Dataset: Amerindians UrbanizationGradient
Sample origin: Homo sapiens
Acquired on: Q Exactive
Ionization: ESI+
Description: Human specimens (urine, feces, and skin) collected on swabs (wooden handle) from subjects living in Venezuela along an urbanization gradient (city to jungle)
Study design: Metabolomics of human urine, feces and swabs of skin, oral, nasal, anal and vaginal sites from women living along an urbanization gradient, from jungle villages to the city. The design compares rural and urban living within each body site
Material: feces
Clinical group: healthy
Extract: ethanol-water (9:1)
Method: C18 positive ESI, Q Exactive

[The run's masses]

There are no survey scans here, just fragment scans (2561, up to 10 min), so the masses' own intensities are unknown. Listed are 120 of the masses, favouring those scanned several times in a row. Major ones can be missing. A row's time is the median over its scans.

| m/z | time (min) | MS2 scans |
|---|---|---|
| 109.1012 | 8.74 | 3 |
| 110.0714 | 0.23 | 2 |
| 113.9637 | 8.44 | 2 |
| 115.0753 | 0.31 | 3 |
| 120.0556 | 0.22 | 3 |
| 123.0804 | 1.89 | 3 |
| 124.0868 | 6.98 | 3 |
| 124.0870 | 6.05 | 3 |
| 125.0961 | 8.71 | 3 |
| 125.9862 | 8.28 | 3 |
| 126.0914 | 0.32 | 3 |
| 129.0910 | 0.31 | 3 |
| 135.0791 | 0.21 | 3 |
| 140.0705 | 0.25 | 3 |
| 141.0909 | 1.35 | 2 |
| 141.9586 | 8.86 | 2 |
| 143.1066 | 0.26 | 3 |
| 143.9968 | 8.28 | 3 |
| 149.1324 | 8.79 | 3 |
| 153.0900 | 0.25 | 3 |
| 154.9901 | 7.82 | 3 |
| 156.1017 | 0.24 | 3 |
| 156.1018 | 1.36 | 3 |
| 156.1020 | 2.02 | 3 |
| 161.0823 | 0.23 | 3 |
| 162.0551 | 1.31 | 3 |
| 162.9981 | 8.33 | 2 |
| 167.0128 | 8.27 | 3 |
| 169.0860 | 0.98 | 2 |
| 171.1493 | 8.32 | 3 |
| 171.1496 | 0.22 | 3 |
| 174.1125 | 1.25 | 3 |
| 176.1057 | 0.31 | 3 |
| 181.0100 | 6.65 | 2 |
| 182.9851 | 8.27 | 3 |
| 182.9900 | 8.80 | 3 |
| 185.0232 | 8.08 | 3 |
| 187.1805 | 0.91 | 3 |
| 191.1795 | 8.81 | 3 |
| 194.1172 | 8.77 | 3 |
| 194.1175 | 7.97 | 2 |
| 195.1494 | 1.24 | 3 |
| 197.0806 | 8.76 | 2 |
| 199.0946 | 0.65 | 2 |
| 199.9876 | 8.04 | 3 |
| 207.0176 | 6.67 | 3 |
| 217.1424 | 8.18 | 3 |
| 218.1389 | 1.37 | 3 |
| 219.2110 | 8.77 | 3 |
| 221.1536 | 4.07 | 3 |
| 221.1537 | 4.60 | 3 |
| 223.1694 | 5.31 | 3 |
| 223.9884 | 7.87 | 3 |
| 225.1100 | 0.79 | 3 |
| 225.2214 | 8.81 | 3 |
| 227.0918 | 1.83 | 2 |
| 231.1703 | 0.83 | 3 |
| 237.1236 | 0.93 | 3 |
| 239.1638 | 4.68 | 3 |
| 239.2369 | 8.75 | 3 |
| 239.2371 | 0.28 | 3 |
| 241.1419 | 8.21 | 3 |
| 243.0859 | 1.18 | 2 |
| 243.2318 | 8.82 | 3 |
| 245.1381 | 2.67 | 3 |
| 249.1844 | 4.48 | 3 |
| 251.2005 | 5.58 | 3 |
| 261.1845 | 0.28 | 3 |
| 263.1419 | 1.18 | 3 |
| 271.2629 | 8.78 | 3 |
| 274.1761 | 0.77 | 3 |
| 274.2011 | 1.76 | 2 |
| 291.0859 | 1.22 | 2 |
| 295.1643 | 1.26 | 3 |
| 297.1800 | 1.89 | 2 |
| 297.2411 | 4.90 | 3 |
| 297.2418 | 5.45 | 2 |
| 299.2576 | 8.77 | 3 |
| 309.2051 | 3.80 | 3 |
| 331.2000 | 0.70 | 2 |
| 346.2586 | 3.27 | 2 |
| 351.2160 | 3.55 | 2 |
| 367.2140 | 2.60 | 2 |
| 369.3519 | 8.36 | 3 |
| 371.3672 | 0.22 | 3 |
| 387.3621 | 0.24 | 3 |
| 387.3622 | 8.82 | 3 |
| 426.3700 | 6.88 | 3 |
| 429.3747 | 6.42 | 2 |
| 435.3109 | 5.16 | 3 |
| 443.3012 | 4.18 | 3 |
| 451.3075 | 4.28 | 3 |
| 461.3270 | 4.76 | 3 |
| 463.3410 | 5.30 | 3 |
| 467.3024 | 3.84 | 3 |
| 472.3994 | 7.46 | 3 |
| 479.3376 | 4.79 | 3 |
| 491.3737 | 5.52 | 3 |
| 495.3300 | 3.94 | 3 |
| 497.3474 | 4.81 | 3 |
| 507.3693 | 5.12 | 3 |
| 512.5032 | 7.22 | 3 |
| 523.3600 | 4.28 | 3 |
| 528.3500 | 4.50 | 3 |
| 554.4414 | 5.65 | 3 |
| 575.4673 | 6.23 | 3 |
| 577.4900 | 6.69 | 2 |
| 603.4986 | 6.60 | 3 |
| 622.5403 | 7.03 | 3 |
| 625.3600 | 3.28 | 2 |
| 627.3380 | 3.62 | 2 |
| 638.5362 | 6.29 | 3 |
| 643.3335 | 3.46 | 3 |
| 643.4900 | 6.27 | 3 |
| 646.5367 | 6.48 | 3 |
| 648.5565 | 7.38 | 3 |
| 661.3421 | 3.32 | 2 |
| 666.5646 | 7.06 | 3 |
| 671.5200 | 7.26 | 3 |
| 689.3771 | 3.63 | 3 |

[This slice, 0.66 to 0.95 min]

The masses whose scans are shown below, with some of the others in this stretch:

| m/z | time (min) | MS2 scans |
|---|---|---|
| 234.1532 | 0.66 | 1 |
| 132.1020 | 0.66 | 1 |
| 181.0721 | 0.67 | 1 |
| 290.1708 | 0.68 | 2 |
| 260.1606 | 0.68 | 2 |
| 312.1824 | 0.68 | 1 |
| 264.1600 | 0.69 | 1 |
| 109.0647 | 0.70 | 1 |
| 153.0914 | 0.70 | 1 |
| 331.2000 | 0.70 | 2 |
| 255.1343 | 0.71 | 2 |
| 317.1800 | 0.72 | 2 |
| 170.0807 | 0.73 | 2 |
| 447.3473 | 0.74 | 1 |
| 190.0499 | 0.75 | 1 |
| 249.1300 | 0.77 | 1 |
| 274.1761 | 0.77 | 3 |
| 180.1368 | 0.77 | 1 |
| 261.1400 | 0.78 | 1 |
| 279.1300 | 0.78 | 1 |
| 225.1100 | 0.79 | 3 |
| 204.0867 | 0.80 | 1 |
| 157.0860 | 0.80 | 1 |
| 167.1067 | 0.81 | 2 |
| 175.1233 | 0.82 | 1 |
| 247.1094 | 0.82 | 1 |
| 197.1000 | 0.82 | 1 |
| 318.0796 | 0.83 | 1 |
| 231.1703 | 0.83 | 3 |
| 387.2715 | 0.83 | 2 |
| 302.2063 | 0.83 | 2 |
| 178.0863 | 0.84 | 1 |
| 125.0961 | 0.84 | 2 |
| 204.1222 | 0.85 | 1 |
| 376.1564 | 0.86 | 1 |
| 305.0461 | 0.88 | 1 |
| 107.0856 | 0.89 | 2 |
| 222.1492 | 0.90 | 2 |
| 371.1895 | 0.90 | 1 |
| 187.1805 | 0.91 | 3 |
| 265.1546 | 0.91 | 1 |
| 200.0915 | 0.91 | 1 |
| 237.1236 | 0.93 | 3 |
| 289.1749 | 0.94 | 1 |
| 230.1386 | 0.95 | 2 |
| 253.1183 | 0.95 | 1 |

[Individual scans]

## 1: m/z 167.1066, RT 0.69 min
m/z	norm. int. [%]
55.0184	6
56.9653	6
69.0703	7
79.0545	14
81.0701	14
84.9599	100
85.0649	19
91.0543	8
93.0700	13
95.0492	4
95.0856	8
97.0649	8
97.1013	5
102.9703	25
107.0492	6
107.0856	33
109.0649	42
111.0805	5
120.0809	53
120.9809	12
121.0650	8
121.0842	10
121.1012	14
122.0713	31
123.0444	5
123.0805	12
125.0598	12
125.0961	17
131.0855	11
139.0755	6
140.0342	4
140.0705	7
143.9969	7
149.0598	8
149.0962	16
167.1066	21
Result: Losses from the precursor: H2O to 149.0962, C2H2O to 125.0961, C3H6 to 125.0598, C2H4O2 to 107.0856. By mass alone: 120.0809 C8H10N+, 107.0856 C8H11+, 97.1013 C7H13+, 95.0856 C7H11+, 93.0700 C7H9+, 91.0543 C7H7+, 81.0701 C6H9+, 79.0545 C6H7+, 69.0703 C5H9+, 55.0184 C3H3O+. Often a marker: 120.0809 (phenylalanine immonium); isomers are possible.

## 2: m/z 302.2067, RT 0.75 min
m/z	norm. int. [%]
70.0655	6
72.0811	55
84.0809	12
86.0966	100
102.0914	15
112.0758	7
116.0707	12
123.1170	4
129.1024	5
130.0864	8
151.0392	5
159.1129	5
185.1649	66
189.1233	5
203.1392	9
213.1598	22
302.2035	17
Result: Tentatively Ile-Val-Ala, CCC(C)C(N)C(=O)NC(C(=O)NC(C)C(=O)O)C(C)C or a related isomer (C14H27N3O4, [M+H]+). Estimated probability 0.50.
Assigned peaks: 213.1598 C11H21N2O2+; 203.1392 C9H19N2O3+; 189.1233 C8H17N2O3+; 185.1649 C10H21N2O+; 159.1129 C7H15N2O2+; 151.0392 C8H7O3+; 130.0864 C6H12NO2+; 129.1024 C6H13N2O+; 123.1170 C9H15+; 116.0707 C5H10NO2+; 112.0758 C6H10NO+; 102.0914 C5H12NO+; 86.0966 C5H12N+; 84.0809 C5H10N+; 72.0811 C4H10N+; 70.0655 C4H8N+
Chance of each structure for C14H27N3O4 [M+H]+: Ile-Val-Ala, CCC(C)C(N)C(=O)NC(C(=O)NC(C)C(=O)O)C(C)C: 0.24; Val-Ile-Ala, CCC(C)C(NC(=O)C(N)C(C)C)C(=O)NC(C)C(=O)O: 0.04; Leu-Val-Ala, CC(C)CC(N)C(=O)NC(C(=O)NC(C)C(=O)O)C(C)C: 0.03; not listed: 0.69

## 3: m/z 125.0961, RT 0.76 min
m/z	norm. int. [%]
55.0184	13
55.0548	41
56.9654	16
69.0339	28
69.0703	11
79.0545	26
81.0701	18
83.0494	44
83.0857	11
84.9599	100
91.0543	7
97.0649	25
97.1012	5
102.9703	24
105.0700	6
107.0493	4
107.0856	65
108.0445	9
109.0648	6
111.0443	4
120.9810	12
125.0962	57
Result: Tentative composition C8H13O+. May be an in-source fragment. Estimated probability 0.89.
Assigned peaks: 125.0962 C8H13O+ (precursor); 109.0648 C7H9O+; 107.0856 C8H11+; 97.1012 C7H13+; 97.0649 C6H9O+; 91.0543 C7H7+; 83.0857 C6H11+; 83.0494 C5H7O+; 81.0701 C6H9+; 79.0545 C6H7+; 69.0703 C5H9+; 69.0339 C4H5O+; 55.0548 C4H7+; 55.0184 C3H3O+

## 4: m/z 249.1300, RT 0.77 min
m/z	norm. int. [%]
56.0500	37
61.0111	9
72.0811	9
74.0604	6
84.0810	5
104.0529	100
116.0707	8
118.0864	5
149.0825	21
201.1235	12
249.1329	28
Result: No annotation.

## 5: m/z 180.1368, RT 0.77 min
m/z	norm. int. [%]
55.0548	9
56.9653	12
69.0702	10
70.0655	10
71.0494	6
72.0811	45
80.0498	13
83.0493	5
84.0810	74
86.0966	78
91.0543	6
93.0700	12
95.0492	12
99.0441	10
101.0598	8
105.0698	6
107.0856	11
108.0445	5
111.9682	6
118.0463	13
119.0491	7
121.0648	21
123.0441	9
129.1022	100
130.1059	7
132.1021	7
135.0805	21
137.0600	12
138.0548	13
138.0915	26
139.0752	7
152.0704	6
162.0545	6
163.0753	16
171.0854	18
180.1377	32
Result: By mass alone: 107.0856 C8H11+, 105.0698 C8H9+, 93.0700 C7H9+, 91.0543 C7H7+, 86.0966 C5H12N+, 84.0810 C5H10N+, 80.0498 C5H6N+, 72.0811 C4H10N+, 70.0655 C4H8N+, 69.0702 C5H9+, 55.0548 C4H7+. Often a marker: 86.0966 (leucine or isoleucine immonium), 84.0810 (lysine or pipecolate immonium); isomers are possible.

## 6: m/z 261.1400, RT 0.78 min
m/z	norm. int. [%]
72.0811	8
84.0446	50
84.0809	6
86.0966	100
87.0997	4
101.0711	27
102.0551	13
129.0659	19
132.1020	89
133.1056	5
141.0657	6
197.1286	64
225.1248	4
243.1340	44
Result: By mass alone: 102.0551 C4H8NO2+, 101.0711 C4H9N2O+, 86.0966 C5H12N+, 84.0809 C5H10N+, 84.0446 C4H6NO+, 72.0811 C4H10N+. Often a marker: 86.0966 (leucine or isoleucine immonium), 84.0446 (glutamate or glutamine fragment); isomers are possible.

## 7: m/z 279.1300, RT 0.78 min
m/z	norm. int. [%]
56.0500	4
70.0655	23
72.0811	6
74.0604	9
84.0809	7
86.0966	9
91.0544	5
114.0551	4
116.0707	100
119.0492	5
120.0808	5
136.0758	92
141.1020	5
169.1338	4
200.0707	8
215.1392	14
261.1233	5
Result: Tentative composition C12H20N2NaO4+. This ion alone may not settle the call. Estimated probability 0.80.
Assigned peaks: 215.1392 C10H19N2O3+; 169.1338 C9H17N2O+; 141.1020 C7H13N2O+; 136.0758 C8H10NO+; 120.0808 C8H10N+; 119.0492 C8H7O+; 116.0707 C5H10NO2+; 114.0551 C5H8NO2+; 91.0544 C7H7+; 86.0966 C5H12N+; 84.0809 C5H10N+; 74.0604 C3H8NO+; 72.0811 C4H10N+; 70.0655 C4H8N+; 56.0500 C3H6N+

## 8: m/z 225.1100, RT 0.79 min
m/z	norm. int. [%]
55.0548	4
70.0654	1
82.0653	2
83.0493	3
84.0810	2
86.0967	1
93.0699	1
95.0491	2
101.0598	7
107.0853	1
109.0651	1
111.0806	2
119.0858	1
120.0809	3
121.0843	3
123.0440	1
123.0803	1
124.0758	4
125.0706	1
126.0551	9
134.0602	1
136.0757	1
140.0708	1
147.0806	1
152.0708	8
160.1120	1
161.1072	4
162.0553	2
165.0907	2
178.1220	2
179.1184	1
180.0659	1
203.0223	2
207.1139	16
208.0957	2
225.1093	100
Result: By mass alone: 161.1072 C10H13N2+, 160.1120 C11H14N+, 120.0809 C8H10N+, 107.0853 C8H11+, 86.0967 C5H12N+, 84.0810 C5H10N+, 82.0653 C5H8N+, 70.0654 C4H8N+, 55.0548 C4H7+. Often a marker: 120.0809 (phenylalanine immonium); isomers are possible.

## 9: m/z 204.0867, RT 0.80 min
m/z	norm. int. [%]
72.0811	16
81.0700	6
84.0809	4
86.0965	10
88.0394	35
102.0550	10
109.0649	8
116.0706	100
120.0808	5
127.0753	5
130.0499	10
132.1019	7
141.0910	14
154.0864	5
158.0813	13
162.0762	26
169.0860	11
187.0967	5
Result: The ion is C8H14NO5+. Estimated probability 1.00.
Assigned peaks: 162.0762 C6H12NO4+; 158.0813 C7H12NO3+; 132.1019 C6H14NO2+; 130.0499 C5H8NO3+; 127.0753 C7H11O2+; 116.0706 C5H10NO2+; 109.0649 C7H9O+; 102.0550 C4H8NO2+; 88.0394 C3H6NO2+; 86.0965 C5H12N+; 84.0809 C5H10N+; 81.0700 C6H9+; 72.0811 C4H10N+

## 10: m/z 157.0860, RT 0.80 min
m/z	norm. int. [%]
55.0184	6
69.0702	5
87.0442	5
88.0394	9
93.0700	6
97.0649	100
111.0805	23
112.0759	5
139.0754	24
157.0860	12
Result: The ion is C8H13O3+. Estimated probability 1.00.
Assigned peaks: 157.0860 C8H13O3+ (precursor); 139.0754 C8H11O2+; 111.0805 C7H11O+; 97.0649 C6H9O+; 93.0700 C7H9+; 87.0442 C4H7O2+; 69.0702 C5H9+; 55.0184 C3H3O+

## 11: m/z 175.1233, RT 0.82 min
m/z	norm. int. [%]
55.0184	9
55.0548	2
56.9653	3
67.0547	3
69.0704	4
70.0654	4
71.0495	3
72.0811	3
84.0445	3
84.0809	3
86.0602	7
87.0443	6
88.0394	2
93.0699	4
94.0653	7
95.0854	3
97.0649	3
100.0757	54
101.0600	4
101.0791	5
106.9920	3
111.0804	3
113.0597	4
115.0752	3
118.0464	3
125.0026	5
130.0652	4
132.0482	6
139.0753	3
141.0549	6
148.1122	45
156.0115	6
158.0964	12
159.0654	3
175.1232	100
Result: The ion is C11H15N2+. A better scan would help confirm this.

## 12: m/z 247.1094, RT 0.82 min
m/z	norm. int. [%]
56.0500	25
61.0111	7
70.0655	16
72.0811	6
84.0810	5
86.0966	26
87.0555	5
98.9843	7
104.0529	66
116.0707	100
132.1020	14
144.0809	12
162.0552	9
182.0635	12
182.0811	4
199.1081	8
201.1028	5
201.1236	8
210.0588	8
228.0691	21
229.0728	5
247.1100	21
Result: [M+H]+ of C10H18N2O3S; probably Methionylproline, CSCCC(N)C(=O)N1CCCC1C(=O)O or a near isomer. Estimated probability 0.74. Likely class: Carboxylic acids and derivatives.
Assigned peaks: 247.1100 C10H19N2O3S+ (precursor); 201.1236 C9H17N2O3+; 199.1081 C9H15N2O3+; 182.0811 C9H12NO3+; 182.0635 C9H12NOS+; 144.0809 C10H10N+; 132.1020 C6H14NO2+; 116.0707 C5H10NO2+; 104.0529 C4H10NS+; 87.0555 C3H7N2O+; 86.0966 C5H12N+; 84.0810 C5H10N+; 72.0811 C4H10N+; 70.0655 C4H8N+; 61.0111 C2H5S+; 56.0500 C3H6N+

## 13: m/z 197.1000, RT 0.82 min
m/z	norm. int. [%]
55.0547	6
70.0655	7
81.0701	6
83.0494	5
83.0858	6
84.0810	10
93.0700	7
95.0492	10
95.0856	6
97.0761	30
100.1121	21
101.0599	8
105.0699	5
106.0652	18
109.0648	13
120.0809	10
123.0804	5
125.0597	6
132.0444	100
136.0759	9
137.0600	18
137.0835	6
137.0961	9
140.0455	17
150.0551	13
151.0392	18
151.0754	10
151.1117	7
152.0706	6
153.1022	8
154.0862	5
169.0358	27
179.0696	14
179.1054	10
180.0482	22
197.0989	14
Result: By mass alone: 120.0809 C8H10N+, 105.0699 C8H9+, 97.0761 C5H9N2+, 95.0856 C7H11+, 93.0700 C7H9+, 83.0858 C6H11+, 81.0701 C6H9+, 70.0655 C4H8N+, 55.0547 C4H7+.

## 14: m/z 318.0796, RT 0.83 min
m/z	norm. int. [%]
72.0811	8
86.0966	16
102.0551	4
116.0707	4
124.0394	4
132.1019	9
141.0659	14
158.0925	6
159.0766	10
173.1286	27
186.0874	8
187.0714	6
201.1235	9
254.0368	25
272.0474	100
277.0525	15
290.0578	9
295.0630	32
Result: By mass alone: 86.0966 C5H12N+, 72.0811 C4H10N+. Often a marker: 86.0966 (leucine or isoleucine immonium); isomers are possible.

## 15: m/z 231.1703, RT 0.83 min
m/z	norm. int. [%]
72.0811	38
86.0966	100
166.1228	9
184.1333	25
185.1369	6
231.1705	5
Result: Tentatively H-Ile-Val-OH, CCC(C)C(N)C(=O)NC(C(=O)O)C(C)C or a related isomer (C11H22N2O3, [M+H]+). Estimated probability 0.50. Likely class: Carboxylic acids and derivatives.
Assigned peaks: 231.1705 C11H23N2O3+ (precursor); 184.1333 C10H18NO2+; 166.1228 C10H16NO+; 86.0966 C5H12N+; 72.0811 C4H10N+

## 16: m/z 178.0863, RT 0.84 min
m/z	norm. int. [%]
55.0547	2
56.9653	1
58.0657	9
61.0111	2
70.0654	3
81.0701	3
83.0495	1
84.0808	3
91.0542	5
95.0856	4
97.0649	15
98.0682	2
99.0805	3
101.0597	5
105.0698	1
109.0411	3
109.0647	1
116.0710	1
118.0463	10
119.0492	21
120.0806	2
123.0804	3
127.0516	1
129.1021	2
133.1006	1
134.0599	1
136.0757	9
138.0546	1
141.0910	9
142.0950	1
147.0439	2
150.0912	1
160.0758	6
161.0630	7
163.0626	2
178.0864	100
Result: The ion is C10H12NO2+. Estimated probability 0.99.
Assigned peaks: 178.0864 C10H12NO2+ (precursor); 163.0626 C9H9NO2+•; 160.0758 C10H10NO+; 150.0912 C9H12NO+; 147.0439 C9H7O2+; 138.0546 C7H8NO2+; 136.0757 C8H10NO+; 134.0599 C8H8NO+; 123.0804 C8H11O+; 120.0806 C8H10N+; 119.0492 C8H7O+; 109.0647 C7H9O+; 105.0698 C8H9+; 101.0597 C5H9O2+; 97.0649 C6H9O+; 95.0856 C7H11+; 91.0542 C7H7+; 83.0495 C5H7O+; 81.0701 C6H9+; 70.0654 C4H8N+; 58.0657 C3H8N+; 55.0547 C4H7+
Chance of each structure for C10H13NO3 [M+H-H2O]+: N-Acetyldopamine, CC(=O)NCCc1ccc(O)c(O)c1: 0.19; not listed: 0.81

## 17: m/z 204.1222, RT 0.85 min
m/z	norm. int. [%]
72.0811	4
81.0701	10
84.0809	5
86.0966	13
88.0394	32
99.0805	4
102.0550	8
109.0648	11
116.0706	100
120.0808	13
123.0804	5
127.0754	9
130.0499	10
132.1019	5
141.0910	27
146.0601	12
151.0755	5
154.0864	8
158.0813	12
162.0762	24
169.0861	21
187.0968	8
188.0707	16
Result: The ion is C9H18NO4+. Estimated probability 1.00.
Assigned peaks: 187.0968 C9H15O4+; 169.0861 C9H13O3+; 162.0762 C6H12NO4+; 158.0813 C7H12NO3+; 154.0864 C8H12NO2+; 151.0755 C9H11O2+; 141.0910 C8H13O2+; 132.1019 C6H14NO2+; 130.0499 C5H8NO3+; 127.0754 C7H11O2+; 123.0804 C8H11O+; 120.0808 C8H10N+; 116.0706 C5H10NO2+; 109.0648 C7H9O+; 102.0550 C4H8NO2+; 99.0805 C6H11O+; 88.0394 C3H6NO2+; 86.0966 C5H12N+; 84.0809 C5H10N+; 81.0701 C6H9+; 72.0811 C4H10N+

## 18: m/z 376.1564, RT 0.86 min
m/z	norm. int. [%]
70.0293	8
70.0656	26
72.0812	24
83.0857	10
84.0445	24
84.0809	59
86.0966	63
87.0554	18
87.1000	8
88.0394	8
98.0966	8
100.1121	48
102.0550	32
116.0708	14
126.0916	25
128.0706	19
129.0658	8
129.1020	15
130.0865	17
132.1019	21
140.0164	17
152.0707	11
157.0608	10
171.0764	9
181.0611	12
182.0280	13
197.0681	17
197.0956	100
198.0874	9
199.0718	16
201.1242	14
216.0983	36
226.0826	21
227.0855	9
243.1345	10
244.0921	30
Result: By mass alone: 129.0658 C5H9N2O2+, 116.0708 C5H10NO2+, 102.0550 C4H8NO2+, 100.1121 C6H14N+, 98.0966 C6H12N+, 88.0394 C3H6NO2+, 87.0554 C3H7N2O+, 86.0966 C5H12N+, 84.0809 C5H10N+, 84.0445 C4H6NO+, 83.0857 C6H11+, 72.0812 C4H10N+, 70.0656 C4H8N+, 70.0293 C3H4NO+. Often a marker: 86.0966 (leucine or isoleucine immonium), 84.0809 (lysine or pipecolate immonium), 84.0445 (glutamate or glutamine fragment); isomers are possible.

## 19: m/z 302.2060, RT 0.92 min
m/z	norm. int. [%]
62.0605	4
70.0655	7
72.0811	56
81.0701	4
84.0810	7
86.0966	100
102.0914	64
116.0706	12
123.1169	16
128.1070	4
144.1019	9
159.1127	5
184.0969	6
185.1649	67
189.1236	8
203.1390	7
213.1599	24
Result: Tentatively Ile-Val-Ala, CCC(C)C(N)C(=O)NC(C(=O)NC(C)C(=O)O)C(C)C or a related isomer (C14H27N3O4, [M+H]+). Estimated probability 0.50.
Assigned peaks: 213.1599 C11H21N2O2+; 203.1390 C9H19N2O3+; 189.1236 C8H17N2O3+; 185.1649 C10H21N2O+; 184.0969 C9H14NO3+; 159.1127 C7H15N2O2+; 144.1019 C7H14NO2+; 128.1070 C7H14NO+; 123.1169 C9H15+; 116.0706 C5H10NO2+; 102.0914 C5H12NO+; 86.0966 C5H12N+; 84.0810 C5H10N+; 81.0701 C6H9+; 72.0811 C4H10N+; 70.0655 C4H8N+; 62.0605 C2H8NO+
Chance of each structure for C14H27N3O4 [M+H]+: Ile-Val-Ala, CCC(C)C(N)C(=O)NC(C(=O)NC(C)C(=O)O)C(C)C: 0.23; Val-Ile-Ala, CCC(C)C(NC(=O)C(N)C(C)C)C(=O)NC(C)C(=O)O: 0.04; Leu-Val-Ala, CC(C)CC(N)C(=O)NC(C(=O)NC(C)C(=O)O)C(C)C: 0.03; not listed: 0.70

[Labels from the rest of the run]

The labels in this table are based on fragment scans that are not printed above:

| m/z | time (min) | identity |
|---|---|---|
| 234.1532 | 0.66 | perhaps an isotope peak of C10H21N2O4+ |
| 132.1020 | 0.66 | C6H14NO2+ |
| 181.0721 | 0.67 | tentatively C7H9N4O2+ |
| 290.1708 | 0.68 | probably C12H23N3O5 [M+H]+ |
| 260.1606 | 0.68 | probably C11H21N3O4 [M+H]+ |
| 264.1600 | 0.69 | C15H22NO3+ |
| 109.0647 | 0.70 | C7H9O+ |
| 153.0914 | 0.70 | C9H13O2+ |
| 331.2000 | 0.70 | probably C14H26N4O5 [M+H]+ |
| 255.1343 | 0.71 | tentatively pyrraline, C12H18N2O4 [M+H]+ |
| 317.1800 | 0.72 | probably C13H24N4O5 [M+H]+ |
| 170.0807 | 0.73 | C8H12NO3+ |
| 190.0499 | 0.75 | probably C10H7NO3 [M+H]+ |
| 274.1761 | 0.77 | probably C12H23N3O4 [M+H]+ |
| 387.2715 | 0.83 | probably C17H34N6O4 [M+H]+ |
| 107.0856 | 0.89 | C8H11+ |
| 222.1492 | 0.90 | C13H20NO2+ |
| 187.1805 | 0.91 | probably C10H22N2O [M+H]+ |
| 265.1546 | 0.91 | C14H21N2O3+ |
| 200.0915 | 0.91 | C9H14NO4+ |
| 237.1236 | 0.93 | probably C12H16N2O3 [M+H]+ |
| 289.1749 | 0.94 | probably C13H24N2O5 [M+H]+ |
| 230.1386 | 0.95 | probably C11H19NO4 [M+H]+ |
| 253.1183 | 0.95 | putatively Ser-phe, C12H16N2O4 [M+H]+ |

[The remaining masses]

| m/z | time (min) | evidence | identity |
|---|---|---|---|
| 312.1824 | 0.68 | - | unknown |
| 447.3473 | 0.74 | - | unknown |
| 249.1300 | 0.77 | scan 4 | unknown |
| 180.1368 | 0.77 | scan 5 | unknown |
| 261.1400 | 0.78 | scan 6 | unknown |
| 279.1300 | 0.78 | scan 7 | tentatively C12H20N2NaO4+ |
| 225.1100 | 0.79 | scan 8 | unknown |
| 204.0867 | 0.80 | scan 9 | C8H14NO5+ |
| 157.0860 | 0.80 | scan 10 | C8H13O3+ |
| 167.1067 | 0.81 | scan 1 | unknown |
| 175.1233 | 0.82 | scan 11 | probably C11H15N2+ |
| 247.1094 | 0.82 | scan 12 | likely Methionylproline or an isomer, C10H18N2O3S [M+H]+ |
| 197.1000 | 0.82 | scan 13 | unknown |
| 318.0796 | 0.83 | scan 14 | unknown |
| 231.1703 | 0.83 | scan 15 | tentatively H-Ile-Val-OH or an isomer, C11H22N2O3 [M+H]+ |
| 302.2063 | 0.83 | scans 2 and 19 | tentatively Ile-Val-Ala or an isomer, C14H27N3O4 [M+H]+ |
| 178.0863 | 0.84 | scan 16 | C10H12NO2+ |
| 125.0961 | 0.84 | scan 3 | tentatively C8H13O+ |
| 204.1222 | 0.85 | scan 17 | C9H18NO4+ |
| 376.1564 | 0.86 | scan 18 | unknown |
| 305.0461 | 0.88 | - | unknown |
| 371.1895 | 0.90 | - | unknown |